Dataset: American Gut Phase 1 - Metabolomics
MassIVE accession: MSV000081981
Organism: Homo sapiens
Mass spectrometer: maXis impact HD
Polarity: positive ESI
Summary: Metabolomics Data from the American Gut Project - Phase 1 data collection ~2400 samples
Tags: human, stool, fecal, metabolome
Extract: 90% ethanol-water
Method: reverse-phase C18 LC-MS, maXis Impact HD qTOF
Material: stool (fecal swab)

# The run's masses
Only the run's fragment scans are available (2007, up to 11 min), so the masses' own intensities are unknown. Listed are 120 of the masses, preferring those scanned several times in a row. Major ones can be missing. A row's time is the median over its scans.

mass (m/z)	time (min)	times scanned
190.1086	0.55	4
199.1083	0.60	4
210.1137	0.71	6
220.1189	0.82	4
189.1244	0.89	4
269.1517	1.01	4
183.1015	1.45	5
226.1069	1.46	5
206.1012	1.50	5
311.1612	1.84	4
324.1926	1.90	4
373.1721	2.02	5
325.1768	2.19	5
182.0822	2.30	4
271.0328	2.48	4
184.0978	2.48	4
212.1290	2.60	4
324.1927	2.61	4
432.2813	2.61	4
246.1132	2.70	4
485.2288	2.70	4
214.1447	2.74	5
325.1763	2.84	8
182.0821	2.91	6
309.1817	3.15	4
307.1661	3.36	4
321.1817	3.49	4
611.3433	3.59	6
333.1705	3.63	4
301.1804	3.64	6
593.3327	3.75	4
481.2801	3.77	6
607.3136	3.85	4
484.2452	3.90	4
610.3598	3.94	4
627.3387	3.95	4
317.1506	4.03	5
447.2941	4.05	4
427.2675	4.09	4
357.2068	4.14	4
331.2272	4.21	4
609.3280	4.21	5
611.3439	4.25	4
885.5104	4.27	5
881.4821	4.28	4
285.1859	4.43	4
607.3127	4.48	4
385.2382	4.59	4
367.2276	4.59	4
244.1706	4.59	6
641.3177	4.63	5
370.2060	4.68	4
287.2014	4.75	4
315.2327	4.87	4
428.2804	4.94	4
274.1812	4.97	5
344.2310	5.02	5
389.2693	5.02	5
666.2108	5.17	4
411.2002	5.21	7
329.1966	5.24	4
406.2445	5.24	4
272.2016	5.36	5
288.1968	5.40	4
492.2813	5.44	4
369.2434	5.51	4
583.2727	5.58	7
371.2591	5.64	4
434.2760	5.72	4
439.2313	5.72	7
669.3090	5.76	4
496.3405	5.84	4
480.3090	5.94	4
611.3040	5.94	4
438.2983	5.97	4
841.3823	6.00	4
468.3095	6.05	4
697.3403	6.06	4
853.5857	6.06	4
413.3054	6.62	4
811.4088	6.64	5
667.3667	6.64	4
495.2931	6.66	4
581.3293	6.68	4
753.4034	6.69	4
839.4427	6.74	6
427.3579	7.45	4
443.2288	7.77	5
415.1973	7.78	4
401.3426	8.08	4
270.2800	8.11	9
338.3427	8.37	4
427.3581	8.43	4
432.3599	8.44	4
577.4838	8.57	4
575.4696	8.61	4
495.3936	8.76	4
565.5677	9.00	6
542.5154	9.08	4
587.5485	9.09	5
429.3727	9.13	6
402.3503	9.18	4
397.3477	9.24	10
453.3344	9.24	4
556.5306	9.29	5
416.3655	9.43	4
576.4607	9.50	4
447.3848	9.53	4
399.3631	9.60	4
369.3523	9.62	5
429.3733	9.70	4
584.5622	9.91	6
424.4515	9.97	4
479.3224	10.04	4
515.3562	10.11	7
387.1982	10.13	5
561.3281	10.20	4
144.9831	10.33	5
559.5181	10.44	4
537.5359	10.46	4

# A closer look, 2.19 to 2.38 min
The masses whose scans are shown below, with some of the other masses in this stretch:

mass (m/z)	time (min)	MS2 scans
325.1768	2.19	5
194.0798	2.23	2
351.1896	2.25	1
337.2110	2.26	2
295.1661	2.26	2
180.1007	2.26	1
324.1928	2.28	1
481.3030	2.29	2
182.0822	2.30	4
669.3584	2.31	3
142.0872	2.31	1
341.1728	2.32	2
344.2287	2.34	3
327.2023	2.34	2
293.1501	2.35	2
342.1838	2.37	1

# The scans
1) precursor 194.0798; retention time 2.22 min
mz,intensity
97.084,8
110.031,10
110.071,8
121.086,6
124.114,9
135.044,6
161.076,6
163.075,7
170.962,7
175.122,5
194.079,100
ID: Best ion formula, uncertain: C8H13NNaO3+. This ion alone may not settle the call.

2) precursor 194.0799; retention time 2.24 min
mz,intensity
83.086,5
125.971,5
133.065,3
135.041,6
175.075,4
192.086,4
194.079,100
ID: Best ion formula, uncertain: C8H13NNaO3+. This ion alone may not settle the call.

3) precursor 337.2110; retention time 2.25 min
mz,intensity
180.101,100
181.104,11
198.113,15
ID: Best ion formula, uncertain: C16H30N2NaO4+. Estimated probability 0.60.
Assigned peaks:
- 198.113 C10H16NO3+
- 180.101 C8H15NNaO2+

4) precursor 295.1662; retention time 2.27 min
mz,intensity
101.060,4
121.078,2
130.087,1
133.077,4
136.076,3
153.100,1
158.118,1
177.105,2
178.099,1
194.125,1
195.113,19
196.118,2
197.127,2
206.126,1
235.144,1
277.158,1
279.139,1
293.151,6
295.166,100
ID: Best ion formula, uncertain: C15H23N2O4+. Estimated probability 0.65.
Assigned peaks:
- 295.166 C15H23N2O4+ (precursor)
- 235.144 C13H19N2O2+ (loss of C2H4O2)
- 195.113 C10H15N2O2+
- 158.118 C8H16NO2+
- 136.076 C8H10NO+
- 133.077 C8H9N2+
- 130.087 C6H12NO2+
- 101.060 C5H9O2+

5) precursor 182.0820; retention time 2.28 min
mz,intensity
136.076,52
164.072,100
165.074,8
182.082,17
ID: Ion formula C9H12NO3+; adduct and structure open. Estimated probability 1.00.
Assigned peaks:
- 182.082 C9H12NO3+ (precursor)
- 164.072 C9H10NO2+ (loss of H2O)
- 136.076 C8H10NO+ (loss of CH2O2)

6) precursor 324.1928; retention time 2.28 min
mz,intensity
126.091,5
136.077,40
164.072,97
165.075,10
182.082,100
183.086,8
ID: Best ion formula, uncertain: C16H26N3O4+. Estimated probability 0.76.
Assigned peaks:
- 182.082 C9H12NO3+
- 164.072 C9H10NO2+
- 136.077 C8H10NO+
- 126.091 C7H12NO+

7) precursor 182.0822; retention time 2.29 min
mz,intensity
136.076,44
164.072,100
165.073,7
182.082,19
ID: Ion formula C9H12NO3+; adduct and structure open. Estimated probability 1.00.
Assigned peaks:
- 182.082 C9H12NO3+ (precursor)
- 164.072 C9H10NO2+ (loss of H2O)
- 136.076 C8H10NO+ (loss of CH2O2)

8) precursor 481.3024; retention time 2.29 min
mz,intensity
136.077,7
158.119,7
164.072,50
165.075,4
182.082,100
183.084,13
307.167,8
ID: By mass alone: 158.119 C8H16NO2+, 136.077 C8H10NO+.

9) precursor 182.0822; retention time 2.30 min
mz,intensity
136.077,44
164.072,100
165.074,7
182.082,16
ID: Ion formula C9H12NO3+; adduct and structure open. Estimated probability 1.00.
Assigned peaks:
- 182.082 C9H12NO3+ (precursor)
- 164.072 C9H10NO2+ (loss of H2O)
- 136.077 C8H10NO+ (loss of CH2O2)

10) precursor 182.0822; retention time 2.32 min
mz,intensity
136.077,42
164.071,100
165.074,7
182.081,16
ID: Ion formula C9H12NO3+; adduct and structure open. Estimated probability 1.00.
Assigned peaks:
- 182.081 C9H12NO3+ (precursor)
- 164.071 C9H10NO2+ (loss of H2O)
- 136.077 C8H10NO+ (loss of CH2O2)

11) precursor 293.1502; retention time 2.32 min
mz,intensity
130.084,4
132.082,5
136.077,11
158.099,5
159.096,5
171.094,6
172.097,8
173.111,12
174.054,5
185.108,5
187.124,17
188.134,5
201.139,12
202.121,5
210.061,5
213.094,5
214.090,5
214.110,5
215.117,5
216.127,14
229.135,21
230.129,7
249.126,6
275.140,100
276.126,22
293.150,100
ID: Ion C15H21N2O4+, likely [M+H]+ of C15H20N2O4; structure open. Estimated probability 0.78.
Assigned peaks:
- 293.150 C15H21N2O4+ (precursor)
- 275.140 C15H19N2O3+ (loss of H2O)
- 249.126 C13H17N2O3+ (loss of C2H4O)
- 229.135 C14H17N2O+ (loss of CH2O2 + H2O)
- 216.127 C13H16N2O+•
- 201.139 C13H17N2+ (loss of C2H4O4)
- 187.124 C12H15N2+
- 185.108 C12H13N2+
- 172.097 C8H14NO3+
- 136.077 C8H10NO+
- 132.082 C9H10N+

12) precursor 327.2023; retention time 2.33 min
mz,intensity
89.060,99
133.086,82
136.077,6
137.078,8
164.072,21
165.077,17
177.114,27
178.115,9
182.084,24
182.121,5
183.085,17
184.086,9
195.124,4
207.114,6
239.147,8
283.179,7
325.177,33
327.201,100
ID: Likely heptaethylene glycol, OCCOCCOCCOCCOCCOCCOCCO (C14H30O8, [M+H]+). Estimated probability 0.89. Likely class: Organooxygen compounds.
Structure candidates for C14H30O8 [M+H]+, most likely first:
- heptaethylene glycol, OCCOCCOCCOCCOCCOCCOCCO (0.89)
- other (0.11)
Assigned peaks:
- 327.201 C14H31O8+ (precursor)
- 195.124 C8H19O5+
- 177.114 C8H17O4+
- 165.077 C6H13O5+
- 133.086 C6H13O3+
- 89.060 C4H9O2+

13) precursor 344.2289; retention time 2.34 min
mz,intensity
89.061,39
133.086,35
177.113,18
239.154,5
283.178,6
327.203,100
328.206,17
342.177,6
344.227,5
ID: Elutes with scan 12, and the two masses fit one molecule, C14H30O8, as [M+H]+ there and [M+NH4]+ here. Best structure, with high confidence: heptaethylene glycol, OCCOCCOCCOCCOCCOCCOCCO (C14H30O8, [M+NH4]+). Estimated probability 0.96. Likely class: Organooxygen compounds.
Structure candidates for C14H30O8 [M+NH4]+, most likely first:
- heptaethylene glycol, OCCOCCOCCOCCOCCOCCOCCO (0.96)
- other (0.04)
Assigned peaks:
- 344.227 C14H34NO8+ (precursor)
- 327.203 C14H31O8+ (loss of NH3)
- 283.178 C12H27O7+ (loss of C2H7NO)
- 177.113 C8H17O4+
- 133.086 C6H13O3+
- 89.061 C4H9O2+

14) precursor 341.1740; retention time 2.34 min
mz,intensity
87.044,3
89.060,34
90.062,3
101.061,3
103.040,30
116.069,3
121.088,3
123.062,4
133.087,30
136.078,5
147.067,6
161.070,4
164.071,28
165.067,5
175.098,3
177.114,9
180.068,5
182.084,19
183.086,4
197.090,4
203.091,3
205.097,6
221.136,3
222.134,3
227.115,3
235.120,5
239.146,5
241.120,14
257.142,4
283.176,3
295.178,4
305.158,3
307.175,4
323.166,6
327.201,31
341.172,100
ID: Mass differences fit H2O to 323.166. By mass alone: 133.087 C6H13O3+, 103.040 C4H7O3+, 89.060 C4H9O2+. Often a marker: 133.087 (polyethylene glycol unit), 89.060 (polyethylene glycol unit); isomers are possible.

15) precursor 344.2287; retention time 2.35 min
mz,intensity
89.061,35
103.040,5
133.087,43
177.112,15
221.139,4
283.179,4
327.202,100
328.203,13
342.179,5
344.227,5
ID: Elutes with scan 12, and the two masses fit one molecule, C14H30O8, as [M+H]+ there and [M+NH4]+ here. Best structure, with high confidence: heptaethylene glycol, OCCOCCOCCOCCOCCOCCOCCO (C14H30O8, [M+NH4]+). Estimated probability 0.95. Likely class: Organooxygen compounds.
Structure candidates for C14H30O8 [M+NH4]+, most likely first:
- heptaethylene glycol, OCCOCCOCCOCCOCCOCCOCCO (0.95)
- other (0.05)
Assigned peaks:
- 344.227 C14H34NO8+ (precursor)
- 327.202 C14H31O8+ (loss of NH3)
- 133.087 C6H13O3+
- 103.040 C4H7O3+
- 89.061 C4H9O2+

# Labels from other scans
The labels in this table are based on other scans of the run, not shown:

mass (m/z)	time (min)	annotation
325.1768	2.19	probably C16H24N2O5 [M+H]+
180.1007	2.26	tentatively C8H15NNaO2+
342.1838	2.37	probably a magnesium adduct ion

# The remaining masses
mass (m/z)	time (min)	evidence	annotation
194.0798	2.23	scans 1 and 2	tentatively C8H13NNaO3+
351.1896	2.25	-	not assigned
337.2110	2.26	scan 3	tentatively C16H30N2NaO4+
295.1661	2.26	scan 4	tentatively C15H23N2O4+
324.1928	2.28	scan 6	tentatively C16H26N3O4+
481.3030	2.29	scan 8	not assigned
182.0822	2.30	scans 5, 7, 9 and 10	C9H12NO3+
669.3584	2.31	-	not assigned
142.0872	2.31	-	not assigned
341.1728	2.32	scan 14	not assigned
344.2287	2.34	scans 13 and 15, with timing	probably [M+NH4]+ of the molecule that gives 327.2023 (likely heptaethylene glycol), usually a lab contaminant
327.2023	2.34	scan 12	likely heptaethylene glycol, C14H30O8 [M+H]+, usually a lab contaminant
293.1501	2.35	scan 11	probably C15H20N2O4 [M+H]+

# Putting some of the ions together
- At 2.34 min, 2 masses probably come from one molecule, likely heptaethylene glycol (C14H30O8), usually a lab contaminant: 327.2023 [M+H]+ and 344.2287 [M+NH4]+.